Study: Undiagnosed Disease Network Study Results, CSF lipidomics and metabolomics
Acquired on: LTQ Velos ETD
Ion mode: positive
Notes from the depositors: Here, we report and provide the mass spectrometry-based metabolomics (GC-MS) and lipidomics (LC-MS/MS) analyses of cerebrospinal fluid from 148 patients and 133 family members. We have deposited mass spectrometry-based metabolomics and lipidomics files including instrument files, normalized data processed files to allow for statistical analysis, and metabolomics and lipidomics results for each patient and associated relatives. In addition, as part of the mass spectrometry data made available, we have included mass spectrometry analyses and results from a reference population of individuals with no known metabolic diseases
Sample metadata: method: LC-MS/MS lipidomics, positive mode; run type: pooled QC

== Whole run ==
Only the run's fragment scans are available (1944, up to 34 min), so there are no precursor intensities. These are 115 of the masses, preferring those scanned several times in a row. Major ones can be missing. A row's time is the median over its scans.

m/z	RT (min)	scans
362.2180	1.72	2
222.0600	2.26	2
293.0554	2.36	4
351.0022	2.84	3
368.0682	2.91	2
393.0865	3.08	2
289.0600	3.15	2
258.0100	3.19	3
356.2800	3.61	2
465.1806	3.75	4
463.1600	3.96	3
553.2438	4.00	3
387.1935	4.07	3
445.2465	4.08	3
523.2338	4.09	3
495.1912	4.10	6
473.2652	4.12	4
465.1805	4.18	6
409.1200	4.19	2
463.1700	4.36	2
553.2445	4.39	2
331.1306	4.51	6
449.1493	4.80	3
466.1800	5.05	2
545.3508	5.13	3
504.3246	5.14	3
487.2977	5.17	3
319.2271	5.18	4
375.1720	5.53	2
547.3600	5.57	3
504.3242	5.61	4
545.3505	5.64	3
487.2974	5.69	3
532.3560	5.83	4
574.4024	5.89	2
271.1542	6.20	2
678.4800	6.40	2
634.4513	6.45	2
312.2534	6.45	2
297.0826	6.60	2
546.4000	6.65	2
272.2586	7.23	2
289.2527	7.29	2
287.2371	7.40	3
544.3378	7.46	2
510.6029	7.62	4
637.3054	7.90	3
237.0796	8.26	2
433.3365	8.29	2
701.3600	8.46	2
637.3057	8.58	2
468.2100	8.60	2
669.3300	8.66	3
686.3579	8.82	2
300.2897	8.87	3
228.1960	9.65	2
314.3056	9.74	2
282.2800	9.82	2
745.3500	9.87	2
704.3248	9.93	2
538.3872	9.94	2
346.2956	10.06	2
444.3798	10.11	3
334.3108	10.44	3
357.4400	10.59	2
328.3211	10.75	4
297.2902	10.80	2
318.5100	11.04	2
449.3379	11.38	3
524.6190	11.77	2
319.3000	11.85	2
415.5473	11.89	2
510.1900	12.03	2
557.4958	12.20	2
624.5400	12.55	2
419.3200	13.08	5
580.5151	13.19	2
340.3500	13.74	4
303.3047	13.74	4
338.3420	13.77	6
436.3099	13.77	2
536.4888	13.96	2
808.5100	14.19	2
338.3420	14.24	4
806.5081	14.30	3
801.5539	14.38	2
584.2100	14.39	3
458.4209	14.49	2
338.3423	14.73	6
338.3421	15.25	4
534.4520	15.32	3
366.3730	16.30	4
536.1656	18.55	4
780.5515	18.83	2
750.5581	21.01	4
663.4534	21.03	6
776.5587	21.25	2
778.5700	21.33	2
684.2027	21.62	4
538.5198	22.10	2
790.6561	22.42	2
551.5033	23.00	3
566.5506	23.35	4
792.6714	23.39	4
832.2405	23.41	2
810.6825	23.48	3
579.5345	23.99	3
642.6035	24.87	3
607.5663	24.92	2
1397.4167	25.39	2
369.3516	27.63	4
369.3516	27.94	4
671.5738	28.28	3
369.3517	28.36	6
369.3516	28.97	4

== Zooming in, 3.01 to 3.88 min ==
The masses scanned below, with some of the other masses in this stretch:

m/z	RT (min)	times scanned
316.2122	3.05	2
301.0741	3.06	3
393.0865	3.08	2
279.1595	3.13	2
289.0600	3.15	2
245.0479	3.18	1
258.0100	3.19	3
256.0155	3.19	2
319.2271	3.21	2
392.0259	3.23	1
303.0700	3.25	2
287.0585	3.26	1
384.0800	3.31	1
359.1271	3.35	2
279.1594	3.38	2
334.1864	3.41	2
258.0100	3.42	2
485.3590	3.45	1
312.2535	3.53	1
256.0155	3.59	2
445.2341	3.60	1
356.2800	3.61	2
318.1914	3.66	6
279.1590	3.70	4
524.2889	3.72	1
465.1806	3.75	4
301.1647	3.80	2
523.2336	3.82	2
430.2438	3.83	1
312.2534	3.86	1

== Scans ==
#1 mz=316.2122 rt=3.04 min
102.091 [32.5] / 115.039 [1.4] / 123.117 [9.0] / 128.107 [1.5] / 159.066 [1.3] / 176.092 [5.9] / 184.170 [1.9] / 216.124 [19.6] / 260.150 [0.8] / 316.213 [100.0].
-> Tentatively COC(=O)CCC(=O)OCCN1C(C)(C)CC(O)CC1(C)C (C16H29NO5, [M+H]+). Class: Fatty Acyls.
Peaks:
m/z 316.213 C16H30NO5+ precursor
m/z 216.124 C10H18NO4+
m/z 184.170 C11H22NO+
m/z 176.092 C7H14NO4+
m/z 128.107 C7H14NO+
m/z 123.117 C9H15+
m/z 115.039 C5H7O3+
m/z 102.091 C5H12NO+
Ranked candidates for C16H29NO5 [M+H]+:
COC(=O)CCC(=O)OCCN1C(C)(C)CC(O)CC1(C)C: 0.62
C=C(CC(=O)OC)OOCCN1C(C)(C)CC(O)CC1(C)C: 0.07
COC(=O)CCC(=O)OCCN1C(C)(C)CCC(O)C1(C)C: 0.05
other: 0.26

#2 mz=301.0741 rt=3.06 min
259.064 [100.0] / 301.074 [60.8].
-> Tentatively Clobazam, CN1C(=O)CC(=O)N(c2ccccc2)c2cc(Cl)ccc21 (C16H13ClN2O2, [M+H]+). This scan alone may not settle the call.
Peaks:
m/z 301.074 C16H14ClN2O2+ precursor
m/z 259.064 C14H12ClN2O+ loss of C2H2O
Ranked candidates for C16H13ClN2O2 [M+H]+:
Clobazam, CN1C(=O)CC(=O)N(c2ccccc2)c2cc(Cl)ccc21: 0.61
other: 0.39

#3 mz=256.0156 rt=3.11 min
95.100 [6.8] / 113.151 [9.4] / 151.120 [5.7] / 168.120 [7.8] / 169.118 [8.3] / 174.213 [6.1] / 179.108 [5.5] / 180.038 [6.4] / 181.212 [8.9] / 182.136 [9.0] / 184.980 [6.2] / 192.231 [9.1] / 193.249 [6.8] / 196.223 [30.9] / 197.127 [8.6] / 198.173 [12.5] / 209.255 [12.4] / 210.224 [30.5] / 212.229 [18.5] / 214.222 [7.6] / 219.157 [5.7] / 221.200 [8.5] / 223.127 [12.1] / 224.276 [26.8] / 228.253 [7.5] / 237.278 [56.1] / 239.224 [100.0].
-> Best ion formula, uncertain: C9H8Cl2N5+. This scan alone may not settle the call.

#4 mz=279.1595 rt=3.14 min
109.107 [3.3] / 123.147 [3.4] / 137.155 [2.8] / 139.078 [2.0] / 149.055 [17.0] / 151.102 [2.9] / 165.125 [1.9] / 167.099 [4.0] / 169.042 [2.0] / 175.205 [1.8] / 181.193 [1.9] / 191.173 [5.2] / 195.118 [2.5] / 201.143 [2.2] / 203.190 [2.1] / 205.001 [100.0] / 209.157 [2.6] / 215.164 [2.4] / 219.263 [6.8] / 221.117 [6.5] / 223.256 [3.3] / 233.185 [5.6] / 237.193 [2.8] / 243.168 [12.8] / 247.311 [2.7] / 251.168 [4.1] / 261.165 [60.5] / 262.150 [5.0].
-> The ion is C16H23O4+. This scan alone may not settle the call. Much of the strong signal is not assigned to this ion.

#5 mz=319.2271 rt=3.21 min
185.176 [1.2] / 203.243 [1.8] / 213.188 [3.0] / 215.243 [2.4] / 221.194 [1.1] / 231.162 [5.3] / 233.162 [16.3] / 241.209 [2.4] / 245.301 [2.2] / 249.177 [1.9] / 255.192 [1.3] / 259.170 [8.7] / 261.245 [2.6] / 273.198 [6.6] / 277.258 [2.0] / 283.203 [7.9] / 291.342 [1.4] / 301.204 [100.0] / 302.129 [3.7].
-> The ion is C20H31O3+. This scan alone may not settle the call. Much of the strong signal is not assigned to this ion.

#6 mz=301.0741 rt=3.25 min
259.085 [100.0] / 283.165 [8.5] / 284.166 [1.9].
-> Best ion formula, uncertain: C16H14ClN2O2+. This scan alone may not settle the call.

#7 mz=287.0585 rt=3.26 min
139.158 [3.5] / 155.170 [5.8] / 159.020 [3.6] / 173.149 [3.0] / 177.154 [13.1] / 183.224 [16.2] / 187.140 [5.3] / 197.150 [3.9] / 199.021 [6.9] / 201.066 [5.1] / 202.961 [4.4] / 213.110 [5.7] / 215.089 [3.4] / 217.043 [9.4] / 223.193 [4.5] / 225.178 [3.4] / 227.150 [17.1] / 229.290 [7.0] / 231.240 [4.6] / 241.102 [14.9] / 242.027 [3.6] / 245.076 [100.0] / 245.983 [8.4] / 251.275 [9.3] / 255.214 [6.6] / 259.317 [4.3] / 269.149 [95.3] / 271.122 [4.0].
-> The ion is C15H12ClN2O2+. This scan alone may not settle the call.

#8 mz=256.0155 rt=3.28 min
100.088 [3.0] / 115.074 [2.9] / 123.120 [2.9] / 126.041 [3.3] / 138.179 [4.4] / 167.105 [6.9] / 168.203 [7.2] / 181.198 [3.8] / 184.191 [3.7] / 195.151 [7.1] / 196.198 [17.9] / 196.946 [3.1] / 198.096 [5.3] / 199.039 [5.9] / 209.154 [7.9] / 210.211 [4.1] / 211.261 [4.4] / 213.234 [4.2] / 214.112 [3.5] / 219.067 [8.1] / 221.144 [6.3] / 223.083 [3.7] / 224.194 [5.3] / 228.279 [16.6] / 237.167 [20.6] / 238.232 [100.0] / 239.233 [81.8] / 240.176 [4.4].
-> Best ion formula, uncertain: C9H8Cl2N5+. This scan alone may not settle the call.

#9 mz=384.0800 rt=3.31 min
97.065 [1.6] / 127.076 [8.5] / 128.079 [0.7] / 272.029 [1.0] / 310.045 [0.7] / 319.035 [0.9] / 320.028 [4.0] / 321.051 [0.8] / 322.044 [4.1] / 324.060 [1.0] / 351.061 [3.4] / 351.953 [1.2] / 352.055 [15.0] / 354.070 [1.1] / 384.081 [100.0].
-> Neutral losses: CH4O to 352.055. Fragments with one fitting formula: 127.076 C7H11O2+, 97.065 C6H9O+. No formula scored well. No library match.

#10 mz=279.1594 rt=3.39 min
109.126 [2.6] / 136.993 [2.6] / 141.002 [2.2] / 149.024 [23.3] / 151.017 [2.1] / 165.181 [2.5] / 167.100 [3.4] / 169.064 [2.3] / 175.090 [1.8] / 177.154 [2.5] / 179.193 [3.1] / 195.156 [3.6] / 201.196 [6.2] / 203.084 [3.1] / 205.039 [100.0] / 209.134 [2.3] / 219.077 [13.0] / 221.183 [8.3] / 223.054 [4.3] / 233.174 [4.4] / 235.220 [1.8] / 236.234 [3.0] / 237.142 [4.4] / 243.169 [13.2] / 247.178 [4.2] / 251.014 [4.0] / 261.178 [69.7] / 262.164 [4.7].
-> Best ion formula, uncertain: C16H23O4+. Much of the strong signal is not assigned to this ion.

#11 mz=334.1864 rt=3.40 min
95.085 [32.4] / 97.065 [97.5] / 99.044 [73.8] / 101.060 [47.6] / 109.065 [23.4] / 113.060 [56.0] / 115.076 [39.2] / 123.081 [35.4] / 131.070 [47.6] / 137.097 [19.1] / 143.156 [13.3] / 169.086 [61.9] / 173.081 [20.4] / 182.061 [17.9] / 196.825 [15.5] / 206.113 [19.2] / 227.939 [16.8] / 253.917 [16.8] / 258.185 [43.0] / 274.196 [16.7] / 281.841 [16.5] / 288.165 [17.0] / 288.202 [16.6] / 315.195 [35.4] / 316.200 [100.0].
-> Ion C15H28NO7+, likely [M+NH4]+ of C15H24O7; structure open. This scan alone may not settle the call.
Peaks:
m/z 182.061 C12H8NO+
m/z 173.081 C8H13O4+
m/z 169.086 C9H13O3+
m/z 137.097 C9H13O+
m/z 131.070 C6H11O3+
m/z 123.081 C8H11O+
m/z 115.076 C6H11O2+
m/z 113.060 C6H9O2+
m/z 109.065 C7H9O+
m/z 101.060 C5H9O2+
m/z 99.044 C5H7O2+
m/z 97.065 C6H9O+
m/z 95.085 C7H11+

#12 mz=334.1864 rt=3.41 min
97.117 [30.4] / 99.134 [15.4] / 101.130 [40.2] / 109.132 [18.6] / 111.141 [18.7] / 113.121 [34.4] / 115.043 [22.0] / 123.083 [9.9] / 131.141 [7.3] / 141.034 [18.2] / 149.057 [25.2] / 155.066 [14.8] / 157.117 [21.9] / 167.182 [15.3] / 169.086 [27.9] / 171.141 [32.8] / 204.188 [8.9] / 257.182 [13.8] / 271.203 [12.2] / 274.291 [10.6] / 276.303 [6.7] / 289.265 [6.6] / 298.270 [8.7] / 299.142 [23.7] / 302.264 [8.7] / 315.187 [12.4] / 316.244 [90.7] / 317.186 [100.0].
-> The ion is C15H28NO7+. This scan alone may not settle the call.

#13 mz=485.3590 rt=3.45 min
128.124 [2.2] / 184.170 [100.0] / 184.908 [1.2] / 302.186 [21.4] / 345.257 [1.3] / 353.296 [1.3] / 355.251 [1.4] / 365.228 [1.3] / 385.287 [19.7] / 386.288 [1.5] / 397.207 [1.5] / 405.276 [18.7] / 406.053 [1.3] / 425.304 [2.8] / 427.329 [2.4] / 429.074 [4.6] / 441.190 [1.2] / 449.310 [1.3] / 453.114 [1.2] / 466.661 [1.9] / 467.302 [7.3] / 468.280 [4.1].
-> Ion C26H49N2O6+, likely [M+H]+ of C26H48N2O6; structure open. This scan alone may not settle the call.
Peaks:
m/z 405.276 C23H37N2O4+
m/z 184.170 C11H22NO+
Ranked candidates for C26H48N2O6 [M+H]+:
CC1(C)CC(OC(=O)CCC(=O)OC2CC(C)(C)N(CCO)C(C)(C)C2)CC(C)(C)N1CCO: 0.18
CC1(C)CC(O)CC(C)(C)N1CCOC(=O)CCC(=O)OCCN1C(C)(C)CC(O)CC1(C)C (in silico): 0.07
CCON1C(C)(C)CC(OC(=O)CCC(=O)OC2CC(C)(C)N(OCC)C(C)(C)C2)CC1(C)C: 0.05
CC(O)N1C(C)(C)CC(OC(=O)CCC(=O)OC2CC(C)(C)N(C(C)O)C(C)(C)C2)CC1(C)C: 0.04
other: 0.66

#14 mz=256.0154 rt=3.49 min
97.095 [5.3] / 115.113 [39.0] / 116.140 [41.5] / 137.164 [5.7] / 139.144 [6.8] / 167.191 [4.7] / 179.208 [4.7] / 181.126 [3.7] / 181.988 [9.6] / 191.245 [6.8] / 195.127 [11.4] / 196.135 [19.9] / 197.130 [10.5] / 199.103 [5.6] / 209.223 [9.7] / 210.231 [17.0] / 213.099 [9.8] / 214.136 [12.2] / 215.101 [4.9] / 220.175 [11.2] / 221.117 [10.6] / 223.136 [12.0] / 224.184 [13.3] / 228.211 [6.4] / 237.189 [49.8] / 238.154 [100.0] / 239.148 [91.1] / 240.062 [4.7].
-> Best ion formula, uncertain: C9H8Cl2N5+.

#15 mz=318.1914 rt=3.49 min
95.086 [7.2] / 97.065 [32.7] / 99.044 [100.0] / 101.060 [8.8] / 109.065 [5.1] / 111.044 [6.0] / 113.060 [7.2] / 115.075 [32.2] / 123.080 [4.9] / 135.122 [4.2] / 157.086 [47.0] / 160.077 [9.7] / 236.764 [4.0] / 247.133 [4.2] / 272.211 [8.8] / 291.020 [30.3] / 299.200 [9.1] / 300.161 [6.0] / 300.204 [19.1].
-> Best ion formula, uncertain: C15H28NO6+.
Peaks:
m/z 247.133 C15H19O3+
m/z 160.077 C10H10NO+
m/z 157.086 C8H13O3+
m/z 123.080 C8H11O+
m/z 115.075 C6H11O2+
m/z 113.060 C6H9O2+
m/z 111.044 C6H7O2+
m/z 109.065 C7H9O+
m/z 101.060 C5H9O2+
m/z 99.044 C5H7O2+
m/z 97.065 C6H9O+
m/z 95.086 C7H11+

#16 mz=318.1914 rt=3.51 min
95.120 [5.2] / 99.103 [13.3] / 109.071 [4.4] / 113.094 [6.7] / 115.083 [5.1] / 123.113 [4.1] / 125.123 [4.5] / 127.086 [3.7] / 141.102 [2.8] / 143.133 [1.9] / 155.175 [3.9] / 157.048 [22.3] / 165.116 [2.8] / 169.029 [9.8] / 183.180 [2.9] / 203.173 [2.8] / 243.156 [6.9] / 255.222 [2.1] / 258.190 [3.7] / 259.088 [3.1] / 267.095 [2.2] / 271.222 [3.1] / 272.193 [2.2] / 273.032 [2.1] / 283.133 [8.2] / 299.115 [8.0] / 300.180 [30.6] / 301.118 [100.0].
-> The ion is C15H28NO6+. This scan alone may not settle the call.

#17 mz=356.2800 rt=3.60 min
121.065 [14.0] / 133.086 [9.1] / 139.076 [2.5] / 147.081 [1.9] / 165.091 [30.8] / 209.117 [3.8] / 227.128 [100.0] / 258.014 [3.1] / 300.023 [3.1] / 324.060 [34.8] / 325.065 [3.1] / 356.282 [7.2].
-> Tentatively CC(C)(C)CC(C)(C)c1ccc(OCCOCCOCCO)cc1 or a related isomer (C20H34O4, [M+NH4]+). Class: Benzene and substituted derivatives.
Peaks:
m/z 356.282 C20H38NO4+ precursor
m/z 227.128 C12H19O4+
m/z 165.091 C10H13O2+
m/z 121.065 C8H9O+
Ranked candidates for C20H34O4 [M+NH4]+:
CC(C)(C)CC(C)(C)c1ccc(OCCOCCOCCO)cc1: 0.37
CCCCCC(C)(C)c1ccc(OCCOCCOCCO)cc1: 0.06
other: 0.57

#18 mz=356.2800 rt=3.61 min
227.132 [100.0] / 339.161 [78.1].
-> Best ion formula, uncertain: C20H38NO4+. Much of the strong signal is not assigned to this ion.

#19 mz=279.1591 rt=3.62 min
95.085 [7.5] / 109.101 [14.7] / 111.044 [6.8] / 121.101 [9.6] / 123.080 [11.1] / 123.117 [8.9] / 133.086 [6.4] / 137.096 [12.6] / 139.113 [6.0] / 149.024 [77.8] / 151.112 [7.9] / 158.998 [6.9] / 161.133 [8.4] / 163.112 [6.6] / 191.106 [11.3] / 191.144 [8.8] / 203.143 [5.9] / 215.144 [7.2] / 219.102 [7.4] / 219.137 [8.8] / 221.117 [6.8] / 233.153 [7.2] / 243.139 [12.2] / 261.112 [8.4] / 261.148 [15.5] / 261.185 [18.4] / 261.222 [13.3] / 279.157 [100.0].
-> Ion C16H23O4+, likely [M+H]+ of C16H22O4; structure open.
Peaks:
m/z 279.157 C16H23O4+ precursor
m/z 261.148 C16H21O3+ loss of H2O
m/z 243.139 C16H19O2+ loss of 2 H2O
m/z 221.117 C13H17O3+ loss of C3H6O
m/z 219.137 C14H19O2+ loss of C2H4O2
m/z 219.102 C13H15O3+ loss of C3H8O
m/z 215.144 C15H19O+ loss of CH2O2 + H2O
m/z 203.143 C14H19O+ loss of C2H4O3
m/z 191.144 C13H19O+ loss of C3H4O3
m/z 163.112 C11H15O+
m/z 161.133 C12H17+
m/z 151.112 C10H15O+
m/z 149.024 C8H5O3+
m/z 139.113 C9H15O+
m/z 137.096 C9H13O+
m/z 123.117 C9H15+
m/z 123.080 C8H11O+
m/z 121.101 C9H13+
m/z 111.044 C6H7O2+
m/z 109.101 C8H13+
m/z 95.085 C7H11+
Ranked candidates for C16H22O4 [M+H]+:
Dibutyl phthalate, CCCCOC(=O)c1ccccc1C(=O)OCCCC: 0.15
Octyl hydrogen phthalate, CCCCCCCCOC(=O)c1ccccc1C(=O)O: 0.04
other: 0.81

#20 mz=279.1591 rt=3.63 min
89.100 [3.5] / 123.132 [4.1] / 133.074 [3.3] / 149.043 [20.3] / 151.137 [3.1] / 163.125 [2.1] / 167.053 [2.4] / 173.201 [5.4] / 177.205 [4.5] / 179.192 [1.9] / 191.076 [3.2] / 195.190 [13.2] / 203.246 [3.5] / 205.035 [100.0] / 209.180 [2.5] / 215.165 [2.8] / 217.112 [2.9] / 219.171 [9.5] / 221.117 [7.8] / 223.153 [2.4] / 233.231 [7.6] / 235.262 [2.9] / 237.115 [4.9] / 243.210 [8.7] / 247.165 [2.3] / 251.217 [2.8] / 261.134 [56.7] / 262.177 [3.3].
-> The ion is C16H23O4+. This scan alone may not settle the call. Much of the strong signal is not assigned to this ion.

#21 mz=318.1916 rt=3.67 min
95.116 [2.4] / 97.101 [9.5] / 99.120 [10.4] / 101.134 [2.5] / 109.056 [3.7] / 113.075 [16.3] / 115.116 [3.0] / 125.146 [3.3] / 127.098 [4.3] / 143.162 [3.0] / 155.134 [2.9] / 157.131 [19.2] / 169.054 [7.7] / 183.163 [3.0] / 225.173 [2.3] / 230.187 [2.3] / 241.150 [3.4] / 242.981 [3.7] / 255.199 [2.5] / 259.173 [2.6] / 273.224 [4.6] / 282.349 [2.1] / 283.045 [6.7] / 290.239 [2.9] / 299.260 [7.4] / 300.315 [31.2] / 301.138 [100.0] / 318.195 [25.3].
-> The ion is C15H28NO6+. This scan alone may not settle the call. Much of the strong signal is not assigned to this ion.

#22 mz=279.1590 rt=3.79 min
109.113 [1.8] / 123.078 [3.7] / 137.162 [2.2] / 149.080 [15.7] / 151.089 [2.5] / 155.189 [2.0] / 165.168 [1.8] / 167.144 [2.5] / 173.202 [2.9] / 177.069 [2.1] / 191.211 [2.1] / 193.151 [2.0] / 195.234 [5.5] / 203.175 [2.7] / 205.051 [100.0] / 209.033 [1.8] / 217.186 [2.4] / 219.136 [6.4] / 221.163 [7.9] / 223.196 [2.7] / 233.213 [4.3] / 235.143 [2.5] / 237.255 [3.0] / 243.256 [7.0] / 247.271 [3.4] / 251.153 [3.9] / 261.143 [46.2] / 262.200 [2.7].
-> The ion is C16H23O4+. This scan alone may not settle the call. Much of the strong signal is not assigned to this ion.

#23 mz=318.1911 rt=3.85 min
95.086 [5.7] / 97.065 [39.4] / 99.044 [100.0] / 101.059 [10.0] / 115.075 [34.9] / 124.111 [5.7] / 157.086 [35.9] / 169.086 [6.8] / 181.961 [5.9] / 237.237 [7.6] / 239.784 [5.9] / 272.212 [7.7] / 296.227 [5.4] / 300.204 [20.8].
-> Best ion formula, uncertain: C15H28NO6+.
Peaks:
m/z 169.086 C9H13O3+
m/z 157.086 C8H13O3+
m/z 115.075 C6H11O2+
m/z 101.059 C5H9O2+
m/z 99.044 C5H7O2+
m/z 97.065 C6H9O+
m/z 95.086 C7H11+

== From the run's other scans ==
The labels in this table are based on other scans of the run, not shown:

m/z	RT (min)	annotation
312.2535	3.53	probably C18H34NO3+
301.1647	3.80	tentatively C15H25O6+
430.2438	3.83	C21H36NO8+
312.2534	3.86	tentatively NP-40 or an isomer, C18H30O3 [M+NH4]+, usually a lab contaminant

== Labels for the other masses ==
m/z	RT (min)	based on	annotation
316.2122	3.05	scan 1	tentatively COC(=O)CCC(=O)OCCN1C(C)(C)CC(O)CC1(C)C, C16H29NO5 [M+H]+, usually a lab contaminant
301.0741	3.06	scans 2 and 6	tentatively Clobazam, C16H13ClN2O2 [M+H]+
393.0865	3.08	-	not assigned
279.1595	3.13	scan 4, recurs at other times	probably C16H23O4+ (the spectrum may be mixed) (perhaps background, or a peak's tail)
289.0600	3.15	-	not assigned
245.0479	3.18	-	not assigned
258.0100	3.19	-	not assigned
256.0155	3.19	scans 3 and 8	tentatively C9H8Cl2N5+
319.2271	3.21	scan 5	probably C20H31O3+ (the spectrum may be mixed)
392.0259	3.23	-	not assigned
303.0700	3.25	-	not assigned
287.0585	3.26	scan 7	probably C15H12ClN2O2+
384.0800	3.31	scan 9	not assigned
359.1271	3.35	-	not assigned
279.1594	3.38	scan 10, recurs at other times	tentatively C16H23O4+ (the spectrum may be mixed) (perhaps background, or a peak's tail)
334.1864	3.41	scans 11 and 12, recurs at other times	probably C15H24O7 [M+NH4]+ (perhaps background, or a peak's tail)
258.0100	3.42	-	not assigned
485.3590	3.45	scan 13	probably C26H48N2O6 [M+H]+
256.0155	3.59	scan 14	tentatively C9H8Cl2N5+
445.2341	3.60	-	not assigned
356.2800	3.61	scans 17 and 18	tentatively CC(C)(C)CC(C)(C)c1ccc(OCCOCCOCCO)cc1 or an isomer, C20H34O4 [M+NH4]+, usually a lab contaminant
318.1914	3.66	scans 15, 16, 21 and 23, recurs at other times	tentatively C15H28NO6+ (perhaps background, or a peak's tail)
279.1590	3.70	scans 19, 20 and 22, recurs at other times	probably C16H22O4 [M+H]+ (perhaps background, or a peak's tail)
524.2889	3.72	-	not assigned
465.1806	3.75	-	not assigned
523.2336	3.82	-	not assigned